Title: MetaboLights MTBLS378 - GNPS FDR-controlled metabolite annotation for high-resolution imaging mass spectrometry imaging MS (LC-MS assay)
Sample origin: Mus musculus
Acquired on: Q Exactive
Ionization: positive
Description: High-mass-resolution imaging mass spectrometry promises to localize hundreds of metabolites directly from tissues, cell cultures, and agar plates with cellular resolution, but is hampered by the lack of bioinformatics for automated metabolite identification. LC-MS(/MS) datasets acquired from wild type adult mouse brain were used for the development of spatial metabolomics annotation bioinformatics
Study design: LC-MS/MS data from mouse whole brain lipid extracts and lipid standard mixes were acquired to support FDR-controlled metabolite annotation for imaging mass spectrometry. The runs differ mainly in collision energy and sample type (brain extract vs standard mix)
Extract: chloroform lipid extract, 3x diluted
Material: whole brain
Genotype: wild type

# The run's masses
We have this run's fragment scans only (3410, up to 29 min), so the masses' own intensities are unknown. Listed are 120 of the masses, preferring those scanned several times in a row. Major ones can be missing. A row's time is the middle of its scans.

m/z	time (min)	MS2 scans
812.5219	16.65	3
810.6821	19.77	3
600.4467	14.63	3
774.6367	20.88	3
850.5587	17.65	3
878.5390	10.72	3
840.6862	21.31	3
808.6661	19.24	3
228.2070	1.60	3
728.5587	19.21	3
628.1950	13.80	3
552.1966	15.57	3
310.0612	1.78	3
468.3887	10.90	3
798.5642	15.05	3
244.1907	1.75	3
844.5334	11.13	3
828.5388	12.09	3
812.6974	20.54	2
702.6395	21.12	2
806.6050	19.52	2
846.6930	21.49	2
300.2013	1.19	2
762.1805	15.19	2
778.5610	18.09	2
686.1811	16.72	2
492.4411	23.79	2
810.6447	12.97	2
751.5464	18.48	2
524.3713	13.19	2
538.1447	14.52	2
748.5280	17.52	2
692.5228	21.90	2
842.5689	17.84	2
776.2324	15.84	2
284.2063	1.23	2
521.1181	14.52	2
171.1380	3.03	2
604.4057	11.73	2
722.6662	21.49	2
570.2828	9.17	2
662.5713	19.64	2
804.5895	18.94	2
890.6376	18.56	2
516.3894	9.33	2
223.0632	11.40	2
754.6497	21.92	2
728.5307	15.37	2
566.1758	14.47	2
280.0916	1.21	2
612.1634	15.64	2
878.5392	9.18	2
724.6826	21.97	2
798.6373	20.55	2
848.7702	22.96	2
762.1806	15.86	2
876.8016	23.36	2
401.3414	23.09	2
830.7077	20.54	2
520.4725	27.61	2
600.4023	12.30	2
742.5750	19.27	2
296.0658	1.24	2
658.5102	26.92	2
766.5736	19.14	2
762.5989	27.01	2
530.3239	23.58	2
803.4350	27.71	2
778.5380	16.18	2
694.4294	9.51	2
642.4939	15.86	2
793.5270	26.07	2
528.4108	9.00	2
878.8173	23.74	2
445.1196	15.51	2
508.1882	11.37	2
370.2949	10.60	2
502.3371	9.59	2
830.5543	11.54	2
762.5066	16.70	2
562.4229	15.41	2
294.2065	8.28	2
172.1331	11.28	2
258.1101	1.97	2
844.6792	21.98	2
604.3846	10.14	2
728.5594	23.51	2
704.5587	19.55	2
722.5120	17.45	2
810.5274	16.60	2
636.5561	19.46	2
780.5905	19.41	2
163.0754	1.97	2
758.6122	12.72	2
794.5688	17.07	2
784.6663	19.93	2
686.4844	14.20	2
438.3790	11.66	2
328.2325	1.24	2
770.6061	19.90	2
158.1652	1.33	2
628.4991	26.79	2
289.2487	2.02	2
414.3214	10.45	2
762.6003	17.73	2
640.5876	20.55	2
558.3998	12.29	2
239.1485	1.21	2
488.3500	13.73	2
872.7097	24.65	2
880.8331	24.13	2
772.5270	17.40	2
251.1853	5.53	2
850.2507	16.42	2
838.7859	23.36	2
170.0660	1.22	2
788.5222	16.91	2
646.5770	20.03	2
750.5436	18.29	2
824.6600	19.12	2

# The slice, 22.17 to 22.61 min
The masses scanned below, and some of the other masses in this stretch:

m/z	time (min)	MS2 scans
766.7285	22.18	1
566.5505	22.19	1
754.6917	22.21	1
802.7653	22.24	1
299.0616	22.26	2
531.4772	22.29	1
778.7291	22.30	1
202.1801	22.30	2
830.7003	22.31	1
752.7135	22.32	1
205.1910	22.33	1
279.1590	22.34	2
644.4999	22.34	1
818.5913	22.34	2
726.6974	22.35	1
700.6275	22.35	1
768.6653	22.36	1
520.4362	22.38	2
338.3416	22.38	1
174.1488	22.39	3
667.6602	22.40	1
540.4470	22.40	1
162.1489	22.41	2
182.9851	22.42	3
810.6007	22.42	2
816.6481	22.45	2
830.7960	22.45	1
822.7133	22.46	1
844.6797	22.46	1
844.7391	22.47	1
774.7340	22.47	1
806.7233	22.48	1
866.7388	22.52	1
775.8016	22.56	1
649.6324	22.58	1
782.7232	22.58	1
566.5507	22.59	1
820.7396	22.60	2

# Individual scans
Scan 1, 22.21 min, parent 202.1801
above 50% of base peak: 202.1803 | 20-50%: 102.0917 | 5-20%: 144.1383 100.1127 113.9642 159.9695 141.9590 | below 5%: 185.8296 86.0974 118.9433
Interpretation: Composition C11H24NO2+; not identified further.
Structure candidates, most likely first:
  Cyclohexyl isovalerate, CC(C)CC(=O)OC1CCCCC1 as [M+NH4]+ (18%)
  4-Hydroxy-1-(2-hydroxyethyl)-2,2,6,6-tetramethylpiperidine, CC1(C)CC(O)CC(C)(C)N1CCO as [M+H]+ (4%)
  2-Hexenyl 2-methylbutyrate, CCCC=CCOC(=O)C(C)CC as [M+NH4]+ (3%)
  none of these (75%)
Annotated peaks:
  m/z 202.1803 C11H24NO2+ precursor
  m/z 144.1383 C8H18NO+
  m/z 102.0917 C5H12NO+
  m/z 100.1127 C6H14N+
  m/z 86.0974 C5H12N+

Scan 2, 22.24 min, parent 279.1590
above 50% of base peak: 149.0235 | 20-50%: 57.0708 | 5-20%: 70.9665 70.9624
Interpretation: Tentatively Dibutyl phthalate, CCCCOC(=O)c1ccccc1C(=O)OCCCC or a related isomer (C16H22O4, [M+H]+). Class: Benzene and substituted derivatives.
Annotated peaks:
  m/z 149.0235 C8H5O3+
  m/z 57.0708 C4H9+

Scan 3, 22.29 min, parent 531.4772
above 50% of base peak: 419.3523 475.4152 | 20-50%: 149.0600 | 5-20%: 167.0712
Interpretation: [M+H]+ of C35H62O3; probably Irganox 1076, CCCCCCCCCCCCCCCCCCOC(=O)CCc1cc(C(C)(C)C)c(O)c(C(C)(C)C)c1 or a near isomer.
Structure candidates for C35H62O3 [M+H]+, most likely first:
  Irganox 1076, CCCCCCCCCCCCCCCCCCOC(=O)CCc1cc(C(C)(C)C)c(O)c(C(C)(C)C)c1 (47%)
  none of these (53%)
Annotated peaks:
  m/z 475.4152 C31H55O3+
  m/z 419.3523 C27H47O3+
  m/z 167.0712 C9H11O3+
  m/z 149.0600 C9H9O2+

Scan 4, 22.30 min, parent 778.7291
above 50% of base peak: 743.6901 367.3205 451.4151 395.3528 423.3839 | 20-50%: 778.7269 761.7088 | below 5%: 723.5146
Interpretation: Ion C49H96NO5+, likely [M+NH4]+ of C49H92O5; structure open. Class: Glycerolipids.
Annotated peaks:
  m/z 778.7269 C49H96NO5+ precursor
  m/z 761.7088 C49H93O5+
  m/z 743.6901 C49H91O4+
  m/z 451.4151 C29H55O3+
  m/z 423.3839 C27H51O3+
  m/z 395.3528 C25H47O3+
  m/z 367.3205 C23H43O3+

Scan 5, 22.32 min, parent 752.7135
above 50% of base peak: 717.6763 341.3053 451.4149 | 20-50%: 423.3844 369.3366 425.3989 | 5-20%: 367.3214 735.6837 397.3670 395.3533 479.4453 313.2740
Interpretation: [M+NH4]+ of DG 44:1, C47H90O5 (rule-based lipid annotation). Only the total of carbons and double bonds is known.
Annotated peaks:
  m/z 735.6837 C47H91O5+
  m/z 717.6763 C47H89O4+
  m/z 479.4453 C31H59O3+
  m/z 451.4149 C29H55O3+
  m/z 425.3989 C27H53O3+
  m/z 423.3844 C27H51O3+
  m/z 397.3670 C25H49O3+
  m/z 395.3533 C25H47O3+
  m/z 369.3366 C23H45O3+
  m/z 367.3214 C23H43O3+
  m/z 341.3053 C21H41O3+
  m/z 313.2740 C19H37O3+

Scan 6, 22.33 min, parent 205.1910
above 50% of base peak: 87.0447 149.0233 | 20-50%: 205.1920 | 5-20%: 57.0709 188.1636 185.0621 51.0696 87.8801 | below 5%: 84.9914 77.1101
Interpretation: Small ions: 57.0709 C4H9+. No formula scored well. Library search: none.

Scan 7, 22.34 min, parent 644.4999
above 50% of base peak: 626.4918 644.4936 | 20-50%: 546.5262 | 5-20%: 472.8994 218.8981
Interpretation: Precursor loses H2O to 626.4918, H3PO4 to 546.5262. Formula candidates: C36H71NO6P+, score 0.84. Top candidate: [M+H]+ of C36H70NO6P. If C36H71NO6P+: fragment formulas: 626.4918 C36H69NO5P+, 546.5262 C36H68NO2+. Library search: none.

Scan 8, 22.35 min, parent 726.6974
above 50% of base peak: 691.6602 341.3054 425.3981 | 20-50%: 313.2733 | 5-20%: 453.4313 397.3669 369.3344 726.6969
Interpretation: diacylglycerol; DG 42:0; C45H88O5; [M+NH4]+.
Annotated peaks:
  m/z 726.6969 C45H92NO5+ precursor
  m/z 691.6602 C45H87O4+
  m/z 453.4313 C29H57O3+
  m/z 425.3981 C27H53O3+
  m/z 397.3669 C25H49O3+
  m/z 369.3344 C23H45O3+
  m/z 341.3054 C21H41O3+
  m/z 313.2733 C19H37O3+

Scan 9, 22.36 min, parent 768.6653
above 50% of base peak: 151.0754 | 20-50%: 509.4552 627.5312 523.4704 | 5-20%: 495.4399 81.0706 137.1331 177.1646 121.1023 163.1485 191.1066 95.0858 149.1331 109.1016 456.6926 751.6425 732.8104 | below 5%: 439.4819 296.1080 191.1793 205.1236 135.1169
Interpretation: Best ion formula, uncertain: C53H86NO2+. Class: Prenol lipids.
Annotated peaks:
  m/z 751.6425 C53H83O2+
  m/z 205.1236 C13H17O2+
  m/z 191.1793 C14H23+
  m/z 191.1066 C12H15O2+
  m/z 177.1646 C13H21+
  m/z 163.1485 C12H19+
  m/z 151.0754 C9H11O2+
  m/z 149.1331 C11H17+
  m/z 137.1331 C10H17+
  m/z 135.1169 C10H15+
  m/z 121.1023 C9H13+
  m/z 109.1016 C8H13+
  m/z 95.0858 C7H11+
  m/z 81.0706 C6H9+

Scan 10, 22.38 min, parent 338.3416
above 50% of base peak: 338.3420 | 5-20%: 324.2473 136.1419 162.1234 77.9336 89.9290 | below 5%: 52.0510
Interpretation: Best ion formula, uncertain: C22H44NO+. Possibly formed in the source.

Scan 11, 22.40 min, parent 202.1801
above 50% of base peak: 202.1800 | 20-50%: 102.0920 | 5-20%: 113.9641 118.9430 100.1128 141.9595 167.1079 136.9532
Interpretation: Composition C11H24NO2+; not identified further.
Structure candidates, most likely first:
  Cyclohexyl isovalerate, CC(C)CC(=O)OC1CCCCC1 as [M+NH4]+ (18%)
  4-Hydroxy-1-(2-hydroxyethyl)-2,2,6,6-tetramethylpiperidine, CC1(C)CC(O)CC(C)(C)N1CCO as [M+H]+ (4%)
  2-Hexenyl 2-methylbutyrate, CCCC=CCOC(=O)C(C)CC as [M+NH4]+ (3%)
  none of these (75%)
Annotated peaks:
  m/z 202.1800 C11H24NO2+ precursor
  m/z 102.0920 C5H12NO+
  m/z 100.1128 C6H14N+

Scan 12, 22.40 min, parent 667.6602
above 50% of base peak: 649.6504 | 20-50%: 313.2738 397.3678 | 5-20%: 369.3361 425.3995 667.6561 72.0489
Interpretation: Composition C43H87O4+; not identified further. Class: Glycerolipids.
Annotated peaks:
  m/z 667.6561 C43H87O4+ precursor
  m/z 649.6504 C43H85O3+
  m/z 425.3995 C27H53O3+
  m/z 397.3678 C25H49O3+
  m/z 369.3361 C23H45O3+
  m/z 313.2738 C19H37O3+

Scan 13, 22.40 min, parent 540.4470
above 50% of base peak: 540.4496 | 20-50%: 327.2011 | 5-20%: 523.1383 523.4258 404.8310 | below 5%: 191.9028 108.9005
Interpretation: Tentatively CCCCCCCCCCCCCCOCCOCCOCCOCCOCCOCCOCCO or a related isomer (C28H58O8, [M+NH4]+). A better scan would help confirm this.
Annotated peaks:
  m/z 540.4496 C28H62NO8+ precursor
  m/z 523.4258 C28H59O8+
  m/z 327.2011 C14H31O8+

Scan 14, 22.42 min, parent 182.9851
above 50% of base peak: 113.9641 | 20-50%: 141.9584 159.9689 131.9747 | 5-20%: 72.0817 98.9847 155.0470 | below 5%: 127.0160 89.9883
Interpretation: Probably not a sample metabolite as such: iron adduct ion, FeC5H7N2O2+. A better scan would help confirm this.

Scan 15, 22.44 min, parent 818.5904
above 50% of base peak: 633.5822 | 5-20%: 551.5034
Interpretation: [M+H]+ of PS 38:1, C44H84NO10P (rule-based lipid annotation).
Annotated peaks:
  m/z 633.5822 C41H77O4+
  m/z 551.5034 C35H67O4+

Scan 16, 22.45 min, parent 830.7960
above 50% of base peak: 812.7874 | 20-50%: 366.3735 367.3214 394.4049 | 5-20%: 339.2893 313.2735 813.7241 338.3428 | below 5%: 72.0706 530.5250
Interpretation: Ion C54H104NO4+, likely [M+H]+ of C54H103NO4; structure open. A better scan would help confirm this.
Annotated peaks:
  m/z 812.7874 C54H102NO3+
  m/z 394.4049 C26H52NO+
  m/z 367.3214 C23H43O3+
  m/z 366.3735 C24H48NO+
  m/z 339.2893 C21H39O3+
  m/z 338.3428 C22H44NO+
  m/z 313.2735 C19H37O3+

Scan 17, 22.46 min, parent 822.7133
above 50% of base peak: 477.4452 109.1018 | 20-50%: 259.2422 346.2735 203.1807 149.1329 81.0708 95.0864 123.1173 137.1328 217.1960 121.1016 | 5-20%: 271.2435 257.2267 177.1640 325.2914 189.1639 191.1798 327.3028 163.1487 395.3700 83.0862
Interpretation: Small ions: 163.1487 C12H19+, 149.1329 C11H17+, 137.1328 C10H17+, 123.1173 C9H15+, 121.1016 C9H13+, 109.1018 C8H13+, 95.0864 C7H11+, 83.0862 C6H11+, 81.0708 C6H9+. No formula scored well. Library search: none.

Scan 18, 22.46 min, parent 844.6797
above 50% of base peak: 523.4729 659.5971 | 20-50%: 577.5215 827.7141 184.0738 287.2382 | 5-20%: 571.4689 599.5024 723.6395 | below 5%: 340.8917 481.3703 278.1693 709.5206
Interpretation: Composition C50H95KNO6+; not identified further. Another ion of the same compound would help confirm this.
Annotated peaks:
  m/z 723.6395 C47H88KO2+
  m/z 659.5971 C43H79O4+
  m/z 577.5215 C37H69O4+
  m/z 523.4729 C33H63O4+
  m/z 287.2382 C20H31O+

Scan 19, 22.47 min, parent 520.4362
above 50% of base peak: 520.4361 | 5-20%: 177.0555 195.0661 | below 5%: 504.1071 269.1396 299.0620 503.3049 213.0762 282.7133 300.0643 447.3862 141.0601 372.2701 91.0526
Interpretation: Ion C32H58NO4+, likely [M+NH4]+ of C32H54O4; structure open.

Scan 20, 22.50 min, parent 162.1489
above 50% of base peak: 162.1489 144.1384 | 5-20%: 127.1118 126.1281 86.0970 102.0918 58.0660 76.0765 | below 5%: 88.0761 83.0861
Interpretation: Composition C8H20NO2+; not identified further.
Annotated peaks:
  m/z 162.1489 C8H20NO2+ precursor
  m/z 144.1384 C8H18NO+
  m/z 127.1118 C8H15O+
  m/z 126.1281 C8H16N+
  m/z 102.0918 C5H12NO+
  m/z 88.0761 C4H10NO+
  m/z 86.0970 C5H12N+
  m/z 83.0861 C6H11+
  m/z 76.0765 C3H10NO+
  m/z 58.0660 C3H8N+

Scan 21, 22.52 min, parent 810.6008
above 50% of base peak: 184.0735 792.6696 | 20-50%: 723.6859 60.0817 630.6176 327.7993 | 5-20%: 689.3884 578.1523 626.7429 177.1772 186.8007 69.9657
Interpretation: phosphatidylcholine; PC 38:4; C46H84NO8P; [M+H]+. Only the total of carbons and double bonds is known.
Annotated peaks:
  m/z 630.6176 C42H80NO2+
  m/z 184.0735 C5H15NO4P+
  m/z 60.0817 C3H10N+

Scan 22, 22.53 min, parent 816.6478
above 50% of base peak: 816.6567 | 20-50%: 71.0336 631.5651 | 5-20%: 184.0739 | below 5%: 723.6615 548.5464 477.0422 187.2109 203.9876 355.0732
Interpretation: Level 3: PC 38:1 | C46H90NO8P | [M+H]+. Only the total of carbons and double bonds is known.
Annotated peaks:
  m/z 816.6567 C46H91NO8P+ precursor
  m/z 631.5651 C41H75O4+
  m/z 184.0739 C5H15NO4P+

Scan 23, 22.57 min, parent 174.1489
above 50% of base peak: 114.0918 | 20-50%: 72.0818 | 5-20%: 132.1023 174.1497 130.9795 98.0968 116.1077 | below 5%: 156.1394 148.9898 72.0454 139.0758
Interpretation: Ion C9H20NO2+, likely [M+H]+ of C9H19NO2; structure open.
Structure candidates for C9H19NO2 [M+H]+, most likely first:
  CC(=O)CC(C)NC(C)(C)CO (in silico) (14%)
  none of these (86%)
Annotated peaks:
  m/z 174.1497 C9H20NO2+ precursor
  m/z 156.1394 C9H18NO+
  m/z 132.1023 C6H14NO2+
  m/z 116.1077 C6H14NO+
  m/z 114.0918 C6H12NO+
  m/z 98.0968 C6H12N+
  m/z 72.0818 C4H10N+
  m/z 72.0454 C3H6NO+

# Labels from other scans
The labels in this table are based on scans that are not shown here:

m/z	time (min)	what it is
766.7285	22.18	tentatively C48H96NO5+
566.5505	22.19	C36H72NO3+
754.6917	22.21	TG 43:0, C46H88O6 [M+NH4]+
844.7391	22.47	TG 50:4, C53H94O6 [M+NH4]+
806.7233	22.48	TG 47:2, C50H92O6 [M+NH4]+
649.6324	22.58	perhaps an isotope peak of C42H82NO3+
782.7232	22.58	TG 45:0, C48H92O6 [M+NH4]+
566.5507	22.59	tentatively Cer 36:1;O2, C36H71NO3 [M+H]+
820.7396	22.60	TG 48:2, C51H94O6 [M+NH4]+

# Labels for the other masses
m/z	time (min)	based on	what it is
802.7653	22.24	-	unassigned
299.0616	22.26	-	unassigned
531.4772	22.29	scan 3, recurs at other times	likely Irganox 1076 or an isomer, C35H62O3 [M+H]+, usually a lab contaminant (perhaps background, or a peak's tail)
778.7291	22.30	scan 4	probably C49H92O5 [M+NH4]+
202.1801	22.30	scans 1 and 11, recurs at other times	C11H24NO2+ (perhaps background, or a peak's tail)
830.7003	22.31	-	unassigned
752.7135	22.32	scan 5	DG 44:1, C47H90O5 [M+NH4]+
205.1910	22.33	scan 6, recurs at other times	unassigned (perhaps background, or a peak's tail)
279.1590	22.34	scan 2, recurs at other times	tentatively Dibutyl phthalate or an isomer, C16H22O4 [M+H]+, usually a lab contaminant (perhaps background, or a peak's tail)
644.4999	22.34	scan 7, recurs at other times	unassigned (perhaps background, or a peak's tail)
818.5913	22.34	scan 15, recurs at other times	PS 38:1, C44H84NO10P [M+H]+ (perhaps background, or a peak's tail)
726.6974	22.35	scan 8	DG 42:0, C45H88O5 [M+NH4]+
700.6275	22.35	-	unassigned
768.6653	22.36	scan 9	tentatively C53H86NO2+
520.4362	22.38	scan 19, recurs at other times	probably C32H54O4 [M+NH4]+ (perhaps background, or a peak's tail)
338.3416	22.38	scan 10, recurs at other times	tentatively C22H44NO+ (perhaps background, or a peak's tail)
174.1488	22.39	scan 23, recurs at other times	probably C9H19NO2 [M+H]+ (perhaps background, or a peak's tail)
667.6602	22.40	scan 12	C43H87O4+
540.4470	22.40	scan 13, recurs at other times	tentatively CCCCCCCCCCCCCCOCCOCCOCCOCCOCCOCCOCCO or an isomer, C28H58O8 [M+NH4]+, usually a lab contaminant (perhaps background, or a peak's tail)
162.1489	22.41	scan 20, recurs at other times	C8H20NO2+ (perhaps background, or a peak's tail)
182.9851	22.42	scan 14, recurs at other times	probably an iron adduct ion (perhaps background, or a peak's tail)
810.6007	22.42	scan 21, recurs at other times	PC 38:4, C46H84NO8P [M+H]+ (perhaps background, or a peak's tail)
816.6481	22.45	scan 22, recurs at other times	PC 38:1, C46H90NO8P [M+H]+ (perhaps background, or a peak's tail)
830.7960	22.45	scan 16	probably C54H103NO4 [M+H]+
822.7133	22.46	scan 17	unassigned
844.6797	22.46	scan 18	probably C50H95KNO6+
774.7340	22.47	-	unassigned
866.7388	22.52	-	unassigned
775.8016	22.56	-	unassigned